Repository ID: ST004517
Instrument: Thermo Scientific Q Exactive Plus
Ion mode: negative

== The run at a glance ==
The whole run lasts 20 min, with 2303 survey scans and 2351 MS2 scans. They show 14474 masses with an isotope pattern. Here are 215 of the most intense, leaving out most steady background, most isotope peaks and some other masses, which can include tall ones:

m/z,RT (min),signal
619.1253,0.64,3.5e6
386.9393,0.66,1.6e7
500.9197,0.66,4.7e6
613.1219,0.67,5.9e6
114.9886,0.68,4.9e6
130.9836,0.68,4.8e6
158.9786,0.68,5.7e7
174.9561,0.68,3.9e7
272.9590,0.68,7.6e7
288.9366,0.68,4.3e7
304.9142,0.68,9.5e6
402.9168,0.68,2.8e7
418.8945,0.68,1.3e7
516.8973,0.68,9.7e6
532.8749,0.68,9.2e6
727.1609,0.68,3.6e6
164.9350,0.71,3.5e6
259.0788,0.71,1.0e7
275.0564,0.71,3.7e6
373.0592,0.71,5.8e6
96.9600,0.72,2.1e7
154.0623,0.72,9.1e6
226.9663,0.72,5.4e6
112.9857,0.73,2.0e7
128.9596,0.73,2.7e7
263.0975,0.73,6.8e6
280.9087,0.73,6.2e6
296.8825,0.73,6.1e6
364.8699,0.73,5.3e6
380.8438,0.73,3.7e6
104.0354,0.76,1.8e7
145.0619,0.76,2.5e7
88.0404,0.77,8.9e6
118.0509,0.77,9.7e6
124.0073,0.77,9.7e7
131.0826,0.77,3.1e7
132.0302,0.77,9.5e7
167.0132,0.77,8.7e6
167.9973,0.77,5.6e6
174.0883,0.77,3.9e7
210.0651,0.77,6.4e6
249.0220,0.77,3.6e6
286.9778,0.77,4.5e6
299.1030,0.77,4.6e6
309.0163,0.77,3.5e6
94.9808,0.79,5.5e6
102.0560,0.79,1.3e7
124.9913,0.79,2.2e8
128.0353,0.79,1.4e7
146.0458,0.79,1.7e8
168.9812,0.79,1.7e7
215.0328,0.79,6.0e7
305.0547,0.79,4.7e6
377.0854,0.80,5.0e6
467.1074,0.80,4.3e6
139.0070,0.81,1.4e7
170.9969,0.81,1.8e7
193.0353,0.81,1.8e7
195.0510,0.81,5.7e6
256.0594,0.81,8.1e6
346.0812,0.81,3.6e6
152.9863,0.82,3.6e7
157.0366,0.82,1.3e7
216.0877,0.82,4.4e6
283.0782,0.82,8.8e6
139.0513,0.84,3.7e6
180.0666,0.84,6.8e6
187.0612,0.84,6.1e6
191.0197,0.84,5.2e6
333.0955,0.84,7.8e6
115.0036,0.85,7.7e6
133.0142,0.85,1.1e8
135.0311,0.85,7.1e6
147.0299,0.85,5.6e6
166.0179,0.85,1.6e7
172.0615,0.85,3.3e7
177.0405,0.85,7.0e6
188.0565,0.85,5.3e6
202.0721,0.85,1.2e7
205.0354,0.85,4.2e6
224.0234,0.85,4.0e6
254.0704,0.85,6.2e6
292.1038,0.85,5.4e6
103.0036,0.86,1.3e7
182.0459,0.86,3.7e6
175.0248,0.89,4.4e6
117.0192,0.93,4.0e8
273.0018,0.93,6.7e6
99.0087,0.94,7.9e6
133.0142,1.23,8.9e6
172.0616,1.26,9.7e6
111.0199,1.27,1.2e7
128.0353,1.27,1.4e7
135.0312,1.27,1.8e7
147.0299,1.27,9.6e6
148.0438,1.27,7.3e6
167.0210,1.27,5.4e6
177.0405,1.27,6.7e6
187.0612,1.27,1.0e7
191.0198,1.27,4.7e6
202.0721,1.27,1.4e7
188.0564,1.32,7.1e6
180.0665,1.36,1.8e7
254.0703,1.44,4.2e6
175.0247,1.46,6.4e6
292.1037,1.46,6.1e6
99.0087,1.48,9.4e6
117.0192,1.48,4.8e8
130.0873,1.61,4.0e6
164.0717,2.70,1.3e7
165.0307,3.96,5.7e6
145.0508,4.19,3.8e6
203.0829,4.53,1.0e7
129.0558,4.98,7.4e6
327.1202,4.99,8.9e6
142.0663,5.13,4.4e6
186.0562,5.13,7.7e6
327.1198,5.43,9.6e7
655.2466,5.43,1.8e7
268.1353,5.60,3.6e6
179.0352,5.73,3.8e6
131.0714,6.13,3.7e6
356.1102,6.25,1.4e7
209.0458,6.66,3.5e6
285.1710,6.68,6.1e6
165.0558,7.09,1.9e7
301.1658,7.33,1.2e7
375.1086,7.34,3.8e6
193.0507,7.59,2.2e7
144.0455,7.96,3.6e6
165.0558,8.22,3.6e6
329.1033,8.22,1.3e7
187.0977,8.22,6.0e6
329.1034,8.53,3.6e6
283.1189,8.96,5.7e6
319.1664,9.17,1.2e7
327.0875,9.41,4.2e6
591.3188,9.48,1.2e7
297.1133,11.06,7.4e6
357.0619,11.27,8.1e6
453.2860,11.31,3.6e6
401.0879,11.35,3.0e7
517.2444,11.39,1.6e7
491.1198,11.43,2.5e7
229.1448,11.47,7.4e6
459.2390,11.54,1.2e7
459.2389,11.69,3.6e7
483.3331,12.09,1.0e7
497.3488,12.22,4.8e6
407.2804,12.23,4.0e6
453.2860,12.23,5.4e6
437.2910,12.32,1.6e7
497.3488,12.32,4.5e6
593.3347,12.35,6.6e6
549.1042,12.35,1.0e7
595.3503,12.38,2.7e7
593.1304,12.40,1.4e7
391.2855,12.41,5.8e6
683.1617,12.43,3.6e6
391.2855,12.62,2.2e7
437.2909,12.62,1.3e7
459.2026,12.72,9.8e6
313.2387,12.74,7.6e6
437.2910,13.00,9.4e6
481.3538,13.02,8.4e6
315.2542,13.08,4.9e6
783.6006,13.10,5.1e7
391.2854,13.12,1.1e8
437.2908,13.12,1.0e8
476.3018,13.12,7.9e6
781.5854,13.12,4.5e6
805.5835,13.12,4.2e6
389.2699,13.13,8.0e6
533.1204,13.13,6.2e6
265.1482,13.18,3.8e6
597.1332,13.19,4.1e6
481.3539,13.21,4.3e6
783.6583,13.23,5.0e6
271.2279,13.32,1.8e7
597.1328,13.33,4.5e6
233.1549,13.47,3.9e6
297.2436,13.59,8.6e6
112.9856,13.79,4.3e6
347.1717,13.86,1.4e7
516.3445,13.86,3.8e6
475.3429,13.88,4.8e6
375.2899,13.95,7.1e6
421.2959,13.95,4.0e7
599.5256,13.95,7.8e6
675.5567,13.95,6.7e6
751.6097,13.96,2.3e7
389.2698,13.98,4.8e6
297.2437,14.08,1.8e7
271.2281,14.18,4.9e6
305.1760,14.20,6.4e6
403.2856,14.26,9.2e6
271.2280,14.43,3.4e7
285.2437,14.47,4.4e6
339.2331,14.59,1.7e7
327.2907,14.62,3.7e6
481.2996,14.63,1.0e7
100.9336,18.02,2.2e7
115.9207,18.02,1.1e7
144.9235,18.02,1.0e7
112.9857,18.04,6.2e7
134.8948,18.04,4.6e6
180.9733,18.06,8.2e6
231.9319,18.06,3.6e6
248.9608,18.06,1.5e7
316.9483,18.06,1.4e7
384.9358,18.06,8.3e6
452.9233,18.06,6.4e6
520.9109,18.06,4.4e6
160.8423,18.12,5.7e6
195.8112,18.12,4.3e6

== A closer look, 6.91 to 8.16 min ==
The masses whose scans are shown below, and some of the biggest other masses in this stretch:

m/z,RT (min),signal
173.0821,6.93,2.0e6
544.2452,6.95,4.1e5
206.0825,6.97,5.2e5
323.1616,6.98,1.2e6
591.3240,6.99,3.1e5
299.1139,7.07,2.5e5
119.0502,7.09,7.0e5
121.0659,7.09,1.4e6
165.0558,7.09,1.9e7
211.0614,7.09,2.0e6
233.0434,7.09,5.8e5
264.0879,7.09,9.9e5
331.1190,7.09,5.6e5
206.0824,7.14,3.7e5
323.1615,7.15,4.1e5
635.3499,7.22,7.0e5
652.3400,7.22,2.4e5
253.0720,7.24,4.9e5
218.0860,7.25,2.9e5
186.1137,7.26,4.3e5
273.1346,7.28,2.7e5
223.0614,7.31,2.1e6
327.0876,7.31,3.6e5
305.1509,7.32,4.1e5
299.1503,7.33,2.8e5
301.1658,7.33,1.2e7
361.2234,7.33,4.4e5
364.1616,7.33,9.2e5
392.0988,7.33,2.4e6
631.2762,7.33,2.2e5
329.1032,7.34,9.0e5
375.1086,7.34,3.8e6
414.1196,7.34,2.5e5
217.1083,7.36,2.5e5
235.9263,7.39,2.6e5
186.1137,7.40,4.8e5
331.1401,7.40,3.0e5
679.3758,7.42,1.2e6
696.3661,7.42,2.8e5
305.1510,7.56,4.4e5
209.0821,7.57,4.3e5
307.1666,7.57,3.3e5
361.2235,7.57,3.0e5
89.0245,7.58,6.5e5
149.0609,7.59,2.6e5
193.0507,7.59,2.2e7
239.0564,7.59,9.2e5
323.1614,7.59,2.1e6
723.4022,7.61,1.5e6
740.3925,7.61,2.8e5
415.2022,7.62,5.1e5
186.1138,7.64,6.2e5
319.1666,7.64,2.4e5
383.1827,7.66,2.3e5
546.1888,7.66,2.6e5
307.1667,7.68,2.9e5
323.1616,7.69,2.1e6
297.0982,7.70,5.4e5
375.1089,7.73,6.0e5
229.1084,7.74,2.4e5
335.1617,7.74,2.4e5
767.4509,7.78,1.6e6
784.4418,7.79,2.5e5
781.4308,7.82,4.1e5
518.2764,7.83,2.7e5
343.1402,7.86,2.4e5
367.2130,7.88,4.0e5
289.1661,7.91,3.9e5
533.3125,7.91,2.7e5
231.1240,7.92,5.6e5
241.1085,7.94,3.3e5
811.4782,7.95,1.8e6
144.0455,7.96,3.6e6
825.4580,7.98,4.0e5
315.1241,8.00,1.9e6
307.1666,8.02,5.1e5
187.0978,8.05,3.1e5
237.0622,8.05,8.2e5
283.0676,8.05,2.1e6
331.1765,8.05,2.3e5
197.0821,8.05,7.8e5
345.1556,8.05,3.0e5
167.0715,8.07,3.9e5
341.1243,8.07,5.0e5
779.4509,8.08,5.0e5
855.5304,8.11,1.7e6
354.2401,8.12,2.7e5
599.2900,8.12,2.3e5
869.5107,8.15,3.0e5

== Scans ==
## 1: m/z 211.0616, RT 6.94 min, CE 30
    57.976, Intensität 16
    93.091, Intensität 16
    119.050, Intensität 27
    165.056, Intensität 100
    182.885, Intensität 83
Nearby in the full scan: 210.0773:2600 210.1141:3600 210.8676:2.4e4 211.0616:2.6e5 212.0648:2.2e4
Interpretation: Ion formula C10H11O5-; adduct and structure open. Confidence 1.00.
Peaks:
165.056 = C9H9O3- (loss of CH2O2)
119.050 = C8H7O- (loss of C2H4O4)

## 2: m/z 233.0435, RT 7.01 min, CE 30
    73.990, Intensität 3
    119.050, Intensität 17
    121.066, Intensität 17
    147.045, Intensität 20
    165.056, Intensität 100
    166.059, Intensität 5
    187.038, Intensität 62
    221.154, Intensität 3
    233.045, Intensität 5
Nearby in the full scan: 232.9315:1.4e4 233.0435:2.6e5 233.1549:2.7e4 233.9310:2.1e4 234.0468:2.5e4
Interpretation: Comes out with scan 1, and together they fit one molecule, C9H10O3, as [M+HCOO]- there and [M-H+HCOONa]- here. That would make the ion C10H10NaO5-.
Peaks:
233.045 = C10H10NaO5- (precursor)
187.038 = C9H8NaO3- (loss of CH2O2)
165.056 = C9H9O3- (loss of CHNaO2)
147.045 = C9H7O2- (loss of CH3NaO3)
121.066 = C8H9O- (loss of C2HNaO4)
119.050 = C8H7O- (loss of C2H3NaO4)

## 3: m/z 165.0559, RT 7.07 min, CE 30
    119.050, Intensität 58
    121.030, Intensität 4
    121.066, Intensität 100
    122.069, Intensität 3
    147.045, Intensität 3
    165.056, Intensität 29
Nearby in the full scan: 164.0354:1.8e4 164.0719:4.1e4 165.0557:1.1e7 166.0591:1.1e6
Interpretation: Appears at about the same time as scan 1, and together they fit one molecule, C9H10O3, as [M+HCOO]- there and [M-H]- here. [M-H]-, C9H10O3, O=C(O)CCc1cccc(O)c1, 3-(3-Hydroxyphenyl)propionic acid [level 2]. Compound class: Phenylpropanoic acids.
Peaks:
165.056 = C9H9O3- (precursor)
121.066 = C8H9O- (loss of CO2)
121.030 = C7H5O2- (loss of C2H4O)
119.050 = C8H7O- (loss of CH2O2)

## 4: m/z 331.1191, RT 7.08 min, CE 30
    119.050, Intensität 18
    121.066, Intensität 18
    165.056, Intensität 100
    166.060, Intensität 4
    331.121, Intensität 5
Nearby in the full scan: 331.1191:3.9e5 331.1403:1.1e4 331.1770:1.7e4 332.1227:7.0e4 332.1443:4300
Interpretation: Appears at about the same time as scan 3, and the two masses fit one molecule, C9H10O3, as [M-H]- there and [2M-H]- here. So this ion is probably C18H19O6-.
Peaks:
331.121 = C18H19O6- (precursor)
165.056 = C9H9O3- (loss of C9H10O3)
121.066 = C8H9O-
119.050 = C8H7O-

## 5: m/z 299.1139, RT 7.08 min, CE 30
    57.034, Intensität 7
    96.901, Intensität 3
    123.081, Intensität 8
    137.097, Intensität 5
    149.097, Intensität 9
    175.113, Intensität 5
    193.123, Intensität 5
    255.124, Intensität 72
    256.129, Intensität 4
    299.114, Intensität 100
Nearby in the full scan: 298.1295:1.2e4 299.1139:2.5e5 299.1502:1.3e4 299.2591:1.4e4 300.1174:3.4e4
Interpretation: Likely formula C14H20O7 ([M-H]-, ion C14H19O7-). Confidence 0.97.
Peaks:
299.114 = C14H19O7- (precursor)
255.124 = C13H19O5- (loss of CO2)
193.123 = C12H17O2- (loss of C2H2O5)
175.113 = C12H15O- (loss of C2H4O6)
149.097 = C10H13O- (loss of C4H6O6)
137.097 = C9H13O- (loss of C5H6O6)
123.081 = C8H11O- (loss of C6H8O6)
57.034 = C3H5O-

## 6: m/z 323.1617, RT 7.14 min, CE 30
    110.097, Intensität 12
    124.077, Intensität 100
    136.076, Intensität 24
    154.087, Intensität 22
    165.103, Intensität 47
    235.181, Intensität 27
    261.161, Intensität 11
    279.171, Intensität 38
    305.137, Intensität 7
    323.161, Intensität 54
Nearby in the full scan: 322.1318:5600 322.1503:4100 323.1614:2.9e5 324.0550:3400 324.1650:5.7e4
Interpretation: Likely formula C16H24N2O5 ([M-H]-, ion C16H23N2O5-). Confidence 0.85.
Peaks:
323.161 = C16H23N2O5- (precursor)
279.171 = C15H23N2O3- (loss of CO2)
261.161 = C15H21N2O2- (loss of CH2O3)
235.181 = C14H23N2O- (loss of C2O4)
165.103 = C9H13N2O- (loss of C7H10O4)
154.087 = C8H12NO2- (loss of C8H11NO3)
136.076 = C8H10NO- (loss of C8H13NO4)
124.077 = C7H10NO- (loss of C9H13NO4)
110.097 = C7H12N-

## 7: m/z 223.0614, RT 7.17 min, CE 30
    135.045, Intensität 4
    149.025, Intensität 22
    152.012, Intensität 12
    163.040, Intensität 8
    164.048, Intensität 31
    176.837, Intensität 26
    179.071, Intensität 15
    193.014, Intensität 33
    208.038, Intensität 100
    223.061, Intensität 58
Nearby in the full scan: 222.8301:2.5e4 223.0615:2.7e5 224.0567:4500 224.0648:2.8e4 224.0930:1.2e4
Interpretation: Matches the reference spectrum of Sinapic acid. Formula C11H12O5, ion [M-H]-, structure COc1cc(C=CC(=O)O)cc(OC)c1O. Class: Phenylpropanoids and polyketides / Cinnamic acids and derivatives.
Peaks:
223.061 = C11H11O5- (precursor)
208.038 = C10H8O5-•
193.014 = C9H5O5- (loss of C2H6)
179.071 = C10H11O3- (loss of CO2)
164.048 = C9H8O3-•
163.040 = C9H7O3- coumarate
152.012 = C7H4O4-•
149.025 = C8H5O3- (loss of C3H6O2)
135.045 = C8H7O2- (loss of C3H4O3)

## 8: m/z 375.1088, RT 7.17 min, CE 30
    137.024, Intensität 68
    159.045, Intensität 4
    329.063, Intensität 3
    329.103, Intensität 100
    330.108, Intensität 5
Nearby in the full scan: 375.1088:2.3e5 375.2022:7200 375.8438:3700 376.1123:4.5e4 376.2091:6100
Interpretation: Ion formula C19H19O8-; adduct and structure open. Confidence 1.00. Likely class: Furanoid lignans.
Peaks:
329.103 = C18H17O6- (loss of CH2O2)
137.024 = C7H5O3-

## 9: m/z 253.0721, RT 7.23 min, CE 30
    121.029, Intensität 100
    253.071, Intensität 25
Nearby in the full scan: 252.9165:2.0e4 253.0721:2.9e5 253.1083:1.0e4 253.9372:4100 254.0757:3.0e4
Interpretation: Tentative composition C12H13O6-. Confidence 0.67.
Possible structures for C12H14O6 [M-H]- (probability):
4-[2-(2-hydroxyethoxy)ethoxycarbonyl]benzoic acid, O=C(O)c1ccc(C(=O)OCCOCCO)cc1, p=0.18
4-(2,4-dihydroxybutoxycarbonyl)benzoic acid, O=C(O)c1ccc(C(=O)OCC(O)CCO)cc1, p=0.03
something else, p=0.79
Peaks:
253.071 = C12H13O6- (precursor)
121.029 = C7H5O2- (loss of C5H8O4)

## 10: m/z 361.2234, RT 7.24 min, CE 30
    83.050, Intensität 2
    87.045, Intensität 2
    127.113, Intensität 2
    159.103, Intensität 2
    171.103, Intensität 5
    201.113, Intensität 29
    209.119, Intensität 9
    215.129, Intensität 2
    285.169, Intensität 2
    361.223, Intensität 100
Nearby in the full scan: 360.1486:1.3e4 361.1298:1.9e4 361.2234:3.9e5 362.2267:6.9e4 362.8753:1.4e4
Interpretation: Likely formula C18H34O7 ([M-H]-, ion C18H33O7-). Confidence 0.91.
Peaks:
361.223 = C18H33O7- (precursor)
215.129 = C11H19O4- (loss of C7H14O3)
201.113 = C10H17O4- (loss of C8H16O3)
171.103 = C9H15O3- (loss of C9H18O4)
159.103 = C8H15O3-
127.113 = C8H15O-
87.045 = C4H7O2-
83.050 = C5H7O-

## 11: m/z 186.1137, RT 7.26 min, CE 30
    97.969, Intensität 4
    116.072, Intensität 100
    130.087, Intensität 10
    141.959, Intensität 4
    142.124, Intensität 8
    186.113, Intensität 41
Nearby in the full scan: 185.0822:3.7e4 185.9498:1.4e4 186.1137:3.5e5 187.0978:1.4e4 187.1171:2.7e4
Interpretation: Likely formula C9H17NO3 ([M-H]-, ion C9H16NO3-). Confidence 1.00. Likely class: Carboxylic acids and derivatives.
Peaks:
186.113 = C9H16NO3- (precursor)
142.124 = C8H16NO- (loss of CO2)
130.087 = C6H12NO2- (loss of C3H4O)
116.072 = C5H10NO2- (loss of C4H6O)

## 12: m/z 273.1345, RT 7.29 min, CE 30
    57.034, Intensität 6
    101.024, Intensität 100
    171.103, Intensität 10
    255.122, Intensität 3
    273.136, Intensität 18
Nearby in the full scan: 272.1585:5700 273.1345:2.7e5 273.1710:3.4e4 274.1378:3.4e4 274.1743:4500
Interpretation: Tentatively the lipid FA 13:2;O4 (C13H22O6, [M-H]-). Confidence 0.59.
Peaks:
273.136 = C13H21O6- (precursor)
171.103 = C9H15O3- (loss of C4H6O3)
101.024 = C4H5O3- (loss of C9H16O3)
57.034 = C3H5O-

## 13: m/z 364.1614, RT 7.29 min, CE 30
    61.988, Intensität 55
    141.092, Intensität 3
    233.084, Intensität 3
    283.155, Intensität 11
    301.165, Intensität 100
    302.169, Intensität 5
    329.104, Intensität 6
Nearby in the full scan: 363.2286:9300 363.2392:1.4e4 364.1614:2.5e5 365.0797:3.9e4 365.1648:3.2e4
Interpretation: The ion is best explained as C15H26NO9-.

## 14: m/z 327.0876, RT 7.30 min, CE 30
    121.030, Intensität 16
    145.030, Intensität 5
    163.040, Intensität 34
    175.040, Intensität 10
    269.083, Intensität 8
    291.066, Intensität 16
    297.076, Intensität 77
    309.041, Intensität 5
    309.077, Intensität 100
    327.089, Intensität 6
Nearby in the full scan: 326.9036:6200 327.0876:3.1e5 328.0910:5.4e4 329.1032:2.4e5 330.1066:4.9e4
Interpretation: Ion formula C18H15O6-; adduct and structure open. Confidence 0.99. Likely class: 2-arylbenzofuran flavonoids.
Peaks:
327.089 = C18H15O6- (precursor)
309.077 = C18H13O5- (loss of H2O)
297.076 = C17H13O5- (loss of CH2O)
291.066 = C18H11O4- (loss of 2 H2O)
175.040 = C10H7O3- (loss of C8H8O3)
163.040 = C9H7O3- (loss of C9H8O3)
145.030 = C9H5O2- (loss of C9H10O4)
121.030 = C7H5O2-

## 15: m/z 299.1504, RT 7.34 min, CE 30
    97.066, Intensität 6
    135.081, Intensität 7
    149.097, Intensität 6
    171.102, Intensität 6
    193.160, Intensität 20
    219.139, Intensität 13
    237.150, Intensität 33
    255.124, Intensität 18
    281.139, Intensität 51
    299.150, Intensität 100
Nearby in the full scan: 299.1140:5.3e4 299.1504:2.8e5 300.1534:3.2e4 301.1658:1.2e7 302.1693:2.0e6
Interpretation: Likely formula C15H24O6 ([M-H]-, ion C15H23O6-). Confidence 0.96.
Possible structures for C15H24O6 [M-H]- (probability):
3-[3,5-bis(2-carboxyethyl)cyclohexyl]propanoic acid, O=C(O)CCC1CC(CCC(=O)O)CC(CCC(=O)O)C1, p=0.07
CC(O)C1CC(=O)C(CCCCCCC(=O)O)C1C(=O)O, p=0.04
something else, p=0.89
Peaks:
299.150 = C15H23O6- (precursor)
281.139 = C15H21O5- (loss of H2O)
255.124 = C13H19O5- (loss of C2H4O)
237.150 = C14H21O3- (loss of CH2O3)
219.139 = C14H19O2- (loss of CH4O4)
193.160 = C13H21O- (loss of C2H2O5)
171.102 = C9H15O3- (loss of C6H8O3)
149.097 = C10H13O- (loss of C5H10O5)
135.081 = C9H11O- (loss of C6H12O5)
97.066 = C6H9O-

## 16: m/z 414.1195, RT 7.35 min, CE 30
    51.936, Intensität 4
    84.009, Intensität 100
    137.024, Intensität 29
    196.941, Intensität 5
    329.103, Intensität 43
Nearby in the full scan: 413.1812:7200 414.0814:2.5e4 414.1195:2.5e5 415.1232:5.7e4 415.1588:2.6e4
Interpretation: Tentative composition C21H20NO8-. Confidence 0.52.
Peaks:
329.103 = C18H17O6- (loss of C3H3NO2)
137.024 = C7H5O3-
84.009 = C3H2NO2-

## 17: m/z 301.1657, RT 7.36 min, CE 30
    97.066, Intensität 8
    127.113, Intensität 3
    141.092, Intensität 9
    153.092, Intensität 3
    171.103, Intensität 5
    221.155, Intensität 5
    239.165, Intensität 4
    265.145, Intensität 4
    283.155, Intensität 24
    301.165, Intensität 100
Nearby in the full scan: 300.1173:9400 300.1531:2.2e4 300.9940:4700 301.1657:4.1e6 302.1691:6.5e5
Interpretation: Ion formula C15H25O6-; adduct and structure open. Confidence 1.00.
Peaks:
301.165 = C15H25O6- (precursor)
283.155 = C15H23O5- (loss of H2O)
265.145 = C15H21O4- (loss of 2 H2O)
239.165 = C14H23O3- (loss of CH2O3)
221.155 = C14H21O2- (loss of CH4O4)
171.103 = C9H15O3- (loss of C6H10O3)
153.092 = C9H13O2- (loss of C6H12O4)
141.092 = C8H13O2- (loss of C7H12O4)
127.113 = C8H15O- (loss of C7H10O5)
97.066 = C6H9O-

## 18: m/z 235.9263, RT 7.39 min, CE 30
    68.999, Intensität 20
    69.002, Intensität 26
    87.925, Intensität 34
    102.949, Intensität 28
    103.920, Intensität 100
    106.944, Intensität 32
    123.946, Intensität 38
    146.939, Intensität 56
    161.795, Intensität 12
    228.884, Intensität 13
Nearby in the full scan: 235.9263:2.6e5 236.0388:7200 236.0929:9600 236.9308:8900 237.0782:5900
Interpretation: Likely inorganic or metal-containing ion. Confidence 0.80.

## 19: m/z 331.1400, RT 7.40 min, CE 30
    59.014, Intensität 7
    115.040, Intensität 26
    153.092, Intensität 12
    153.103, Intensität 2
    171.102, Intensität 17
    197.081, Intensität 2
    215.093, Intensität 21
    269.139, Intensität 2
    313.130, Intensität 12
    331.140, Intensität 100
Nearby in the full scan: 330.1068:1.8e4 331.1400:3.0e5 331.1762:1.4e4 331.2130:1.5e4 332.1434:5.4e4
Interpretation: Likely formula C15H24O8 ([M-H]-, ion C15H23O8-). Confidence 0.87.
Peaks:
331.140 = C15H23O8- (precursor)
313.130 = C15H21O7- (loss of H2O)
269.139 = C14H21O5- (loss of CH2O3)
215.093 = C10H15O5- (loss of C5H8O3)
197.081 = C10H13O4- (loss of C5H10O4)
171.102 = C9H15O3- (loss of C6H8O5)
153.092 = C9H13O2- (loss of C6H10O6)
115.040 = C5H7O3-
59.014 = C2H3O2-

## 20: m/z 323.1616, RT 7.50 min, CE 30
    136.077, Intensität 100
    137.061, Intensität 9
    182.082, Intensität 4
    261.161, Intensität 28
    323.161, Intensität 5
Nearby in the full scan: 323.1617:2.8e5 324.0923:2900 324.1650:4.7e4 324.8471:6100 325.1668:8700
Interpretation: Likely formula C16H24N2O5 ([M-H]-, ion C16H23N2O5-). Confidence 0.81.
Peaks:
323.161 = C16H23N2O5- (precursor)
261.161 = C15H21N2O2- (loss of CH2O3)
182.082 = C9H12NO3- (loss of C7H11NO2)
137.061 = C8H9O2- (loss of C8H14N2O3)
136.077 = C8H10NO- (loss of C8H13NO4)

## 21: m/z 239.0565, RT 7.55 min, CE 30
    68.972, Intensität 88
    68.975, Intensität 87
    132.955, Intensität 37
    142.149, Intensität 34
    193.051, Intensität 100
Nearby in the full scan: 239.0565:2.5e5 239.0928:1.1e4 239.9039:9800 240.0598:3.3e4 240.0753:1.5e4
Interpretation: Tentative composition C11H11O6-. Some main peaks are unassigned, so the spectrum may be mixed.

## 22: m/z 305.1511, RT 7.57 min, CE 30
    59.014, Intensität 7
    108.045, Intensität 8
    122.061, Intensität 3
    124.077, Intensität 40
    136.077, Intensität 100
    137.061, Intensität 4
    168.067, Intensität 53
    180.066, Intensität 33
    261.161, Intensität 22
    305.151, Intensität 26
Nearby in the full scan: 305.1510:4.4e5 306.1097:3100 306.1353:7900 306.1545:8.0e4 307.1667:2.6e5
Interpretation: Elutes with scan 20, and the two masses fit one molecule, C16H24N2O5, as [M-H]- there and [M-H-H2O]- here. So this ion is probably C16H21N2O4-.
Peaks:
305.151 = C16H21N2O4- (precursor)
261.161 = C15H21N2O2- (loss of CO2)
180.066 = C9H10NO3- (loss of C7H11NO)
168.067 = C8H10NO3- (loss of C8H11NO)
136.077 = C8H10NO- (loss of C8H11NO3)
124.077 = C7H10NO- (loss of C9H11NO3)
108.045 = C6H6NO- (loss of C10H15NO3)
59.014 = C2H3O2-

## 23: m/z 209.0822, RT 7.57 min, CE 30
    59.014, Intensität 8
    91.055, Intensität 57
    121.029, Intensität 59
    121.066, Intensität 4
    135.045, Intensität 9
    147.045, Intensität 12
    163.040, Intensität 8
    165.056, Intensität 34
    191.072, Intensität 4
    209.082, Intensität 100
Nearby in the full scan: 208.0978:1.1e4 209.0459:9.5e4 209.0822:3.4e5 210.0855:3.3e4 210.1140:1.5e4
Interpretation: Ion formula C11H13O4-; adduct and structure open. Confidence 0.99.
Peaks:
209.082 = C11H13O4- (precursor)
191.072 = C11H11O3- (loss of H2O)
165.056 = C9H9O3- (loss of C2H4O)
163.040 = C9H7O3- (loss of C2H6O)
147.045 = C9H7O2- (loss of C2H6O2)
135.045 = C8H7O2- (loss of C3H6O2)
121.066 = C8H9O- (loss of C3H4O3)
121.029 = C7H5O2- (loss of C4H8O2)
91.055 = C7H7- (loss of C4H6O4)
59.014 = C2H3O2- (loss of C9H10O2)

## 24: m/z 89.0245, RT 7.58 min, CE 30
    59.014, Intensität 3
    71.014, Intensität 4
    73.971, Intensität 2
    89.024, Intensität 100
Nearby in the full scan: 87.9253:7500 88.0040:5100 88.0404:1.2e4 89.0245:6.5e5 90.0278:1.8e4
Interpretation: Likely formula C3H6O3 ([M-H]-, ion C3H5O3-). Confidence 0.89.
Peaks:
89.024 = C3H5O3- (precursor)
71.014 = C3H3O2- (loss of H2O)
59.014 = C2H3O2- (loss of CH2O)

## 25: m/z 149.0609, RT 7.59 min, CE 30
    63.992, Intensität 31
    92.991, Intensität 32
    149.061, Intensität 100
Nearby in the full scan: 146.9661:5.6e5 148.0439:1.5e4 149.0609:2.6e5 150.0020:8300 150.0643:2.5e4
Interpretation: Tentative composition C9H9O2-. This ion alone may not settle the call.

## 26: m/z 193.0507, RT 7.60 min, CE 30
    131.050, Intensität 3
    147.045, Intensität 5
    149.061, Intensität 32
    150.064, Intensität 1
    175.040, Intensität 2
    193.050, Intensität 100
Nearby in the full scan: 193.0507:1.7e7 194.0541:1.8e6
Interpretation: Ion formula C10H9O4-; adduct and structure open. Confidence 1.00.
Peaks:
193.050 = C10H9O4- (precursor)
175.040 = C10H7O3- (loss of H2O)
149.061 = C9H9O2- (loss of CO2)
147.045 = C9H7O2- (loss of CH2O2)
131.050 = C9H7O- (loss of CH2O3)

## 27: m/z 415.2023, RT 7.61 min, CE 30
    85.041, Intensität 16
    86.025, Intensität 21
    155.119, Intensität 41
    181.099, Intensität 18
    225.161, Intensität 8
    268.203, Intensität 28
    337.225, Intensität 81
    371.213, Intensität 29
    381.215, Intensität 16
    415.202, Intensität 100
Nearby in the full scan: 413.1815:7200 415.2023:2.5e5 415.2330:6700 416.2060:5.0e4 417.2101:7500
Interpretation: Likely formula C18H32N4O5S ([M-H]-, ion C18H31N4O5S-). Confidence 0.94.
Peaks:
415.202 = C18H31N4O5S- (precursor)
371.213 = C17H31N4O3S- (loss of CO2)
337.225 = C17H29N4O3- (loss of CH2O2S)
268.203 = C14H26N3O2- (loss of C4H5NO3S)
225.161 = C12H21N2O2- (loss of C6H10N2O3S)
181.099 = C9H13N2O2-
155.119 = C8H15N2O-
86.025 = C3H4NO2-
85.041 = C3H5N2O-

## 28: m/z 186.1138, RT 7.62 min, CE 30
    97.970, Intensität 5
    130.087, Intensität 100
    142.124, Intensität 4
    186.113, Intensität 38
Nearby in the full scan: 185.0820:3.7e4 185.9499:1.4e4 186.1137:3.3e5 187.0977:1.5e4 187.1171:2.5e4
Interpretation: Likely formula C9H17NO3 ([M-H]-, ion C9H16NO3-). Confidence 0.98. Likely class: Carboxylic acids and derivatives.
Peaks:
186.113 = C9H16NO3- (precursor)
142.124 = C8H16NO- (loss of CO2)
130.087 = C6H12NO2- (loss of C3H4O)

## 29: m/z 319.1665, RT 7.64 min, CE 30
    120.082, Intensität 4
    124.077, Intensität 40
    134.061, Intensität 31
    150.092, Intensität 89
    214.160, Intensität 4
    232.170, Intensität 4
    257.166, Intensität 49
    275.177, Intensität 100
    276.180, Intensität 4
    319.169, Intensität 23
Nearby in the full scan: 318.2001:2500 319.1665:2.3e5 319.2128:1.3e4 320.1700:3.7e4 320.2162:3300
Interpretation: Likely formula C17H24N2O4 ([M-H]-, ion C17H23N2O4-). Confidence 0.74.
Peaks:
319.169 = C17H23N2O4- (precursor)
275.177 = C16H23N2O2- (loss of CO2)
257.166 = C16H21N2O- (loss of CH2O3)
232.170 = C15H22NO- (loss of C2HNO3)
214.160 = C15H20N- (loss of C2H3NO4)
150.092 = C9H12NO- (loss of C8H11NO3)
134.061 = C8H8NO- (loss of C9H15NO3)
124.077 = C7H10NO- (loss of C10H13NO3)
120.082 = C8H10N- (loss of C9H13NO4)

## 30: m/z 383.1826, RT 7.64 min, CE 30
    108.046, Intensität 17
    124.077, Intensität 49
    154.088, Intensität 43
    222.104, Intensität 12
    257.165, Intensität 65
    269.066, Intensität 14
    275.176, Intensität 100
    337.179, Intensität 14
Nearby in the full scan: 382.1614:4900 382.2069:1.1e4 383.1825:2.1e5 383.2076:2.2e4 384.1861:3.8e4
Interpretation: Tentative composition C18H27N2O7-. Confidence 0.71.
Peaks:
275.176 = C16H23N2O2- (loss of C2H4O5)
269.066 = C12H13O7- (loss of C6H14N2)
257.165 = C16H21N2O- (loss of C2H6O6)
154.088 = C8H12NO2-
124.077 = C7H10NO-
108.046 = C6H6NO-

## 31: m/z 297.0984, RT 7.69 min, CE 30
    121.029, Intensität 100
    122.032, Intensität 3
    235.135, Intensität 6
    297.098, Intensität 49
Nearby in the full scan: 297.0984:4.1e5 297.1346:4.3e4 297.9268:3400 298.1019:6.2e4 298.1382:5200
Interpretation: Likely formula C14H18O7 ([M-H]-, ion C14H17O7-). Confidence 0.85. Likely class: Benzene and substituted derivatives.
Possible structures for C14H18O7 [M-H]- (probability):
4-[2-[2-(2-hydroxyethoxy)ethoxy]ethoxycarbonyl]benzoic acid, O=C(O)c1ccc(C(=O)OCCOCCOCCO)cc1, p=0.49
3-[2-[2-(2-hydroxyethoxy)ethoxy]ethoxycarbonyl]benzoic acid, O=C(O)c1cccc(C(=O)OCCOCCOCCO)c1, p=0.12
something else, p=0.39
Peaks:
297.098 = C14H17O7- (precursor)
121.029 = C7H5O2- (loss of C7H12O5)

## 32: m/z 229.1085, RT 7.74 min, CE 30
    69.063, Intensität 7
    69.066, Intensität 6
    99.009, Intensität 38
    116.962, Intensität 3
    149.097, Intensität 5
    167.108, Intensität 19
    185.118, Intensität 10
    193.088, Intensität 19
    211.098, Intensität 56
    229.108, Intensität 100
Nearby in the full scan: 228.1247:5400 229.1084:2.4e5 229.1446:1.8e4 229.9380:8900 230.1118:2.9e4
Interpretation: Likely formula C11H18O5 ([M-H]-, ion C11H17O5-). Confidence 0.99. Likely class: Keto acids and derivatives.
Possible structures for C11H18O5 [M-H]- (probability):
4-oxoundecanedioic acid, O=C(O)CCCCCCC(=O)CCC(=O)O (in silico), p=0.19
something else, p=0.81
Peaks:
229.108 = C11H17O5- (precursor)
211.098 = C11H15O4- (loss of H2O)
193.088 = C11H13O3- (loss of 2 H2O)
185.118 = C10H17O3- (loss of CO2)
167.108 = C10H15O2- (loss of CH2O3)
149.097 = C10H13O- (loss of CH4O4)
99.009 = C4H3O3- (loss of C7H14O2)

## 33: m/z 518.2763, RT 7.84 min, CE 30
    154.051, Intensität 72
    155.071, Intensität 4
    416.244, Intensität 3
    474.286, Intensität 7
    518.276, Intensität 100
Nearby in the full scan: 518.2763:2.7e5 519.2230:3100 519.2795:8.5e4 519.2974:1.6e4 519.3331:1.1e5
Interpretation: Ion formula C28H40NO8-; adduct and structure open. Confidence 0.96.
Peaks:
518.276 = C28H40NO8- (precursor)
474.286 = C27H40NO6- (loss of CO2)
155.071 = C8H11O3-
154.051 = C7H8NO3-

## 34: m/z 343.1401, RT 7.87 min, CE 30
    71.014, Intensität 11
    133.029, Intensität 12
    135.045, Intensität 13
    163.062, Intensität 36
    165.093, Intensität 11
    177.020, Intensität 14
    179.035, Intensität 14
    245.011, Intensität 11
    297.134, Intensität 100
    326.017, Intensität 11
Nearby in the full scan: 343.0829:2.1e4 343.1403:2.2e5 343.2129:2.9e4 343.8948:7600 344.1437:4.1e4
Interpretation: Ion formula C16H23O8-; adduct and structure open. Confidence 1.00.
Peaks:
297.134 = C15H21O6- (loss of CH2O2)
179.035 = C9H7O4- (loss of C7H16O4)
177.020 = C9H5O4-
163.062 = C6H11O5- (loss of C10H12O3)
135.045 = C8H7O2-
133.029 = C8H5O2-
71.014 = C3H3O2-

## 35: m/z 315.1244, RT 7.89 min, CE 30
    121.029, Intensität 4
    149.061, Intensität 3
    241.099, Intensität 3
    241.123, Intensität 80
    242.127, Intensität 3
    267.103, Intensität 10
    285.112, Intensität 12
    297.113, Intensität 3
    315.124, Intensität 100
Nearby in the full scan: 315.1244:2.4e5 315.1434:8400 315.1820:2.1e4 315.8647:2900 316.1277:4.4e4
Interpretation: Likely formula C18H20O5 ([M-H]-, ion C18H19O5-). Confidence 0.99.
Peaks:
315.124 = C18H19O5- (precursor)
285.112 = C17H17O4- (loss of CH2O)
267.103 = C17H15O3- (loss of CH4O2)
241.123 = C16H17O2- (loss of C2H2O3)
121.029 = C7H5O2- (loss of C11H14O3)

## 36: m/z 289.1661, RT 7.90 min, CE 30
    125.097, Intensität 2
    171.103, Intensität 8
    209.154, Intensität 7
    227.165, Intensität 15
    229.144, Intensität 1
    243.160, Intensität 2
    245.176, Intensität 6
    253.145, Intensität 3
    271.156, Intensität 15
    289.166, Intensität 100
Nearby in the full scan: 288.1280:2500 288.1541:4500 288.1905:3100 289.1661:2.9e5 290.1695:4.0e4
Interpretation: Ion formula C14H25O6-; adduct and structure open. Confidence 1.00. Likely class: Fatty Acyls.
Peaks:
289.166 = C14H25O6- (precursor)
271.156 = C14H23O5- (loss of H2O)
253.145 = C14H21O4- (loss of 2 H2O)
245.176 = C13H25O4- (loss of CO2)
243.160 = C13H23O4- (loss of CH2O2)
229.144 = C12H21O4- (loss of C2H4O2)
227.165 = C13H23O3- (loss of CH2O3)
209.154 = C13H21O2- (loss of CH4O4)
171.103 = C9H15O3- (loss of C5H10O3)
125.097 = C8H13O- (loss of C6H12O5)

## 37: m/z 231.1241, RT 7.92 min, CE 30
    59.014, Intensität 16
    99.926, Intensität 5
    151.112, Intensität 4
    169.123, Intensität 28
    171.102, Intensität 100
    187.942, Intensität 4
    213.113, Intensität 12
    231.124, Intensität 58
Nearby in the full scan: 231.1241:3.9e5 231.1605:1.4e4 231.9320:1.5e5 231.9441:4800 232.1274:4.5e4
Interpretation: Ion formula C11H19O5-; adduct and structure open. Confidence 1.00. Likely class: Hydroxy acids and derivatives.
Peaks:
231.124 = C11H19O5- (precursor)
213.113 = C11H17O4- (loss of H2O)
171.102 = C9H15O3- (loss of C2H4O2)
169.123 = C10H17O2- (loss of CH2O3)
59.014 = C2H3O2- (loss of C9H16O3)

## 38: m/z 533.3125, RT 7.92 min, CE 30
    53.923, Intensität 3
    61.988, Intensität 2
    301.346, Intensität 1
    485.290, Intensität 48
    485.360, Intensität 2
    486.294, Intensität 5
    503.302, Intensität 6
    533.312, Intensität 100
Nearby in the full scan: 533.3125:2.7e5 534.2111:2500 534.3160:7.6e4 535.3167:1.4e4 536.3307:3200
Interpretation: Likely formula C30H46O8 ([M-H]-, ion C30H45O8-). Confidence 0.95.
Possible structures for C30H46O8 [M-H]- (probability):
CC1(CO)CC(O)C2(C(=O)O)CCC34CC3(C=CC3C5(C)C(O)C(O)C(O)C(C)(CO)C5CCC34C)C2C1, p=0.23
CC1CCC2(C(=O)O)CCC3(C)C(=CCC4C5(C)CC(O)C(O)C(CO)(C(=O)O)C5CCC43C)C2C1(C)O, p=0.05
CC1(CO)CC(O)C2(C(=O)O)CCC34CC3(C=CC3C5(C)CC(O)C(O)C(CO)(CO)C5CCC34C)C2C1, p=0.03
something else, p=0.69
Peaks:
533.312 = C30H45O8- (precursor)
503.302 = C29H43O7- (loss of CH2O)
485.290 = C29H41O6- (loss of CH4O2)

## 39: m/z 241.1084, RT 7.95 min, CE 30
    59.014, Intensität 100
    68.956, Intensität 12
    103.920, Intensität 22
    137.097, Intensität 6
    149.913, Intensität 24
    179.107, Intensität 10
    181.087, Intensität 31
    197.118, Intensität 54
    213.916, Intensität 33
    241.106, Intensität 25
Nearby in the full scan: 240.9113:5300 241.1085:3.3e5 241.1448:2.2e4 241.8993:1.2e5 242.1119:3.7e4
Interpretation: Ion formula C12H17O5-; adduct and structure open. Confidence 1.00.
Peaks:
241.106 = C12H17O5- (precursor)
197.118 = C11H17O3- (loss of CO2)
181.087 = C10H13O3- (loss of C2H4O2)
179.107 = C11H15O2- (loss of CH2O3)
137.097 = C9H13O- (loss of C3H4O4)
59.014 = C2H3O2- (loss of C10H14O3)

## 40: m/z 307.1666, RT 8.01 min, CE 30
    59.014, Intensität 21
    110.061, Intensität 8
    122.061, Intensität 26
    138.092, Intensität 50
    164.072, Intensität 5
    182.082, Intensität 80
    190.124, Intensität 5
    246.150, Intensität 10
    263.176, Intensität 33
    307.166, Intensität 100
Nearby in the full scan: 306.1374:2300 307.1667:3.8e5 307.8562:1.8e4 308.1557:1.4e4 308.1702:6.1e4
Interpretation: Likely formula C16H24N2O4 ([M-H]-, ion C16H23N2O4-). Confidence 0.75.
Peaks:
307.166 = C16H23N2O4- (precursor)
263.176 = C15H23N2O2- (loss of CO2)
246.150 = C15H20NO2- (loss of CH3NO2)
190.124 = C12H16NO- (loss of C4H7NO3)
182.082 = C9H12NO3- (loss of C7H11NO)
164.072 = C9H10NO2- (loss of C7H13NO2)
138.092 = C8H12NO- (loss of C8H11NO3)
122.061 = C7H8NO- (loss of C9H15NO3)
110.061 = C6H8NO- (loss of C10H15NO3)
59.014 = C2H3O2-

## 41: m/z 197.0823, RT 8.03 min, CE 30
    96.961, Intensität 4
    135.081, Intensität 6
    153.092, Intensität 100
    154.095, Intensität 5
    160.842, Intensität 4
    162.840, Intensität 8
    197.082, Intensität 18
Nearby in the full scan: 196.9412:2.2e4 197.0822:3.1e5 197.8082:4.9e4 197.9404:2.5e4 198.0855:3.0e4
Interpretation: Likely formula C10H14O4 ([M-H]-, ion C10H13O4-). Confidence 0.99.
Possible structures for C10H14O4 [M-H]- (probability):
Camphanic acid, CC12CCC(C(=O)O)(OC1=O)C2(C)C, p=0.06
something else, p=0.94
Peaks:
197.082 = C10H13O4- (precursor)
153.092 = C9H13O2- (loss of CO2)
135.081 = C9H11O- (loss of CH2O3)

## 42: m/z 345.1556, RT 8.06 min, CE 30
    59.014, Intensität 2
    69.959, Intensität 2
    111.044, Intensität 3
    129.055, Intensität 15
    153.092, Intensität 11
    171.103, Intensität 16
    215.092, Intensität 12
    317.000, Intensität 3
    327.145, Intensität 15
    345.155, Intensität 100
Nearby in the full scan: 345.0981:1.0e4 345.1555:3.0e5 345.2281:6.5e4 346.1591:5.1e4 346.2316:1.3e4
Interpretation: Likely formula C16H26O8 ([M-H]-, ion C16H25O8-). Confidence 0.98.
Peaks:
345.155 = C16H25O8- (precursor)
327.145 = C16H23O7- (loss of H2O)
215.092 = C10H15O5- (loss of C6H10O3)
171.103 = C9H15O3- (loss of C7H10O5)
153.092 = C9H13O2- (loss of C7H12O6)
129.055 = C6H9O3-
111.044 = C6H7O2-
59.014 = C2H3O2-

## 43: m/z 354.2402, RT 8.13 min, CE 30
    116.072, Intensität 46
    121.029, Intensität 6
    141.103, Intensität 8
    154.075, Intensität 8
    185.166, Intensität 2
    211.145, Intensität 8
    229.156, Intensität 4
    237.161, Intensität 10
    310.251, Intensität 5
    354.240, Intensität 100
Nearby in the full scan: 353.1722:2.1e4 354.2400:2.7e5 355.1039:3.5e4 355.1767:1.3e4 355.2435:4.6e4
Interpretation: Ion formula C18H32N3O4-; adduct and structure open. Confidence 0.99. Likely class: Carboxylic acids and derivatives.
Peaks:
354.240 = C18H32N3O4- (precursor)
237.161 = C13H21N2O2- (loss of C5H11NO2)
229.156 = C11H21N2O3- (loss of C7H11NO)
211.145 = C11H19N2O2- (loss of C7H13NO2)
185.166 = C10H21N2O- (loss of C8H11NO3)
154.075 = C7H10N2O2-•
141.103 = C7H13N2O-
121.029 = C7H5O2-
116.072 = C5H10NO2-

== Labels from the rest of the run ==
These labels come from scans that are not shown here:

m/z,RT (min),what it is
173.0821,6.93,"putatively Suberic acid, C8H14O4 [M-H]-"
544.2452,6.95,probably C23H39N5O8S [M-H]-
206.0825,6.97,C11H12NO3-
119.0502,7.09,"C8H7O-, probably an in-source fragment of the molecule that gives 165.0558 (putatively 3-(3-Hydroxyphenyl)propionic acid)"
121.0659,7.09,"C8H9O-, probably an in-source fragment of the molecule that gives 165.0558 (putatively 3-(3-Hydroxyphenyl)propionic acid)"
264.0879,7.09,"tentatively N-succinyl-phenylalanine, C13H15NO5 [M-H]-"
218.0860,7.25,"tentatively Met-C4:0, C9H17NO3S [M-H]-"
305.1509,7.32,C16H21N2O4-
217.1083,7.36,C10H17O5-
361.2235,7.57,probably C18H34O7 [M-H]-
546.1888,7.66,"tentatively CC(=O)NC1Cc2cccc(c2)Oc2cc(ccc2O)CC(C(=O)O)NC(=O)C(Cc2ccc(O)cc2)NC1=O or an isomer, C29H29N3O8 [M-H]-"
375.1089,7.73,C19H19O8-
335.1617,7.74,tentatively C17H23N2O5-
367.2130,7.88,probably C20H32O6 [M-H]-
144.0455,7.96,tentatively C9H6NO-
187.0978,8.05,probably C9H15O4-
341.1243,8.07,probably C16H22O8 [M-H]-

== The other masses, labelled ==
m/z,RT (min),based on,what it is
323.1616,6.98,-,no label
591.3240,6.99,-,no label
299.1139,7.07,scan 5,probably C14H20O7 [M-H]-
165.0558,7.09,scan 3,"putatively 3-(3-Hydroxyphenyl)propionic acid, C9H10O3 [M-H]-"
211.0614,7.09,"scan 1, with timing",probably [M+HCOO]- of the molecule that gives 165.0558 (putatively 3-(3-Hydroxyphenyl)propionic acid)
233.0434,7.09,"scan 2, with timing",probably [M-H+HCOONa]- of the molecule that gives 165.0558 (putatively 3-(3-Hydroxyphenyl)propionic acid)
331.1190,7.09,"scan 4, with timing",probably [2M-H]- of the molecule that gives 165.0558 (putatively 3-(3-Hydroxyphenyl)propionic acid)
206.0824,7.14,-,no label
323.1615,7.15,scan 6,probably C16H24N2O5 [M-H]-
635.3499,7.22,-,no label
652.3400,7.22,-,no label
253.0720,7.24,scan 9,tentatively C12H13O6-
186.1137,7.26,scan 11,probably C9H17NO3 [M-H]-
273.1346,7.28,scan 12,"tentatively FA 13:2;O4, C13H22O6 [M-H]-"
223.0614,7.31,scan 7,"putatively Sinapic acid, C11H12O5 [M-H]-"
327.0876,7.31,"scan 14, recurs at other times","C18H15O6- (perhaps background, or a peak's tail)"
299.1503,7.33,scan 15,probably C15H24O6 [M-H]-
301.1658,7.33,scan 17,C15H25O6-
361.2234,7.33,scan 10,probably C18H34O7 [M-H]-
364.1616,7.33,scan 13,C15H26NO9-
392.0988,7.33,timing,probably [M+NO3]- of the molecule that gives 375.1086 (C18H18O6)
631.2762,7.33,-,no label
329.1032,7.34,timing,probably [M-H]- of the molecule that gives 375.1086 (C18H18O6)
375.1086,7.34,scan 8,"C19H19O8-, which with 329.1032 and 392.0988 fits [M+HCOO]- of C18H18O6"
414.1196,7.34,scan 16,tentatively C21H20NO8-
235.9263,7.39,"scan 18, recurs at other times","probably an inorganic or metal-containing ion (perhaps background, or a peak's tail)"
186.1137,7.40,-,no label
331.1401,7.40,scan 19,probably C15H24O8 [M-H]-
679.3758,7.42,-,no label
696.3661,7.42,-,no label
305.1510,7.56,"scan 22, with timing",probably [M-H-H2O]- of the molecule that gives 323.1614 (C16H24N2O5)
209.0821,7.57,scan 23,C11H13O4-
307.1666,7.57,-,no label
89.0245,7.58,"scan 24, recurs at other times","probably C3H6O3 [M-H]- (perhaps background, or a peak's tail)"
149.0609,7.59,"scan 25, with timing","C9H9O2-, probably an in-source fragment of the molecule that gives 193.0507 (C10H9O4-)"
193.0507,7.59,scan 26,C10H9O4-
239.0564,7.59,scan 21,tentatively C11H11O6- (the spectrum may be mixed)
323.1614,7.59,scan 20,probably C16H24N2O5 [M-H]-
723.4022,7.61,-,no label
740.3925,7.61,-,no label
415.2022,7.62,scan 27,probably C18H32N4O5S [M-H]-
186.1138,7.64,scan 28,probably C9H17NO3 [M-H]-
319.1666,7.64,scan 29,probably C17H24N2O4 [M-H]-
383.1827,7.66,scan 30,tentatively C18H27N2O7-
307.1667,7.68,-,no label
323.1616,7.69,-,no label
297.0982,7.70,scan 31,probably C14H18O7 [M-H]-
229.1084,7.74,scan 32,probably C11H18O5 [M-H]-
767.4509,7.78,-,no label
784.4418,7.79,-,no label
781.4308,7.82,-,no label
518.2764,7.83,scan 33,C28H40NO8-
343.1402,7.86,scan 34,C16H23O8-
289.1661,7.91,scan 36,C14H25O6-
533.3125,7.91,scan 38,probably C30H46O8 [M-H]-
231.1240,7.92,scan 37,C11H19O5-
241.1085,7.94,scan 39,C12H17O5-
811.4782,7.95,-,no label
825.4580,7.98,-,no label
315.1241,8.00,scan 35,probably C18H20O5 [M-H]-
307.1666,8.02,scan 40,probably C16H24N2O4 [M-H]-
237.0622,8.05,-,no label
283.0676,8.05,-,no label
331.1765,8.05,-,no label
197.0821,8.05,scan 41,probably C10H14O4 [M-H]-
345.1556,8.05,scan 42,probably C16H26O8 [M-H]-
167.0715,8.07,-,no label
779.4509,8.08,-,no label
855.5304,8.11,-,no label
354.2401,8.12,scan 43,C18H32N3O4-
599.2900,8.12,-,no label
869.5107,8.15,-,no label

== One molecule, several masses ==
- At 7.09 min, 6 masses probably come from one molecule, putatively 3-(3-Hydroxyphenyl)propionic acid (C9H10O3): 165.0558 [M-H]-, 211.0614 [M+HCOO]-, 233.0434 [M-H+HCOONa]-, 331.1190 [2M-H]-, 119.0502 fragment and 121.0659 fragment.
- At 7.34 min, 3 masses probably come from one molecule, C18H18O6: 375.1086 [M+HCOO]-, 329.1032 [M-H]- and 392.0988 [M+NO3]-.
- At 7.59 min, 2 masses probably come from one molecule, C16H24N2O5: 323.1614 [M-H]- and 305.1510 [M-H-H2O]-.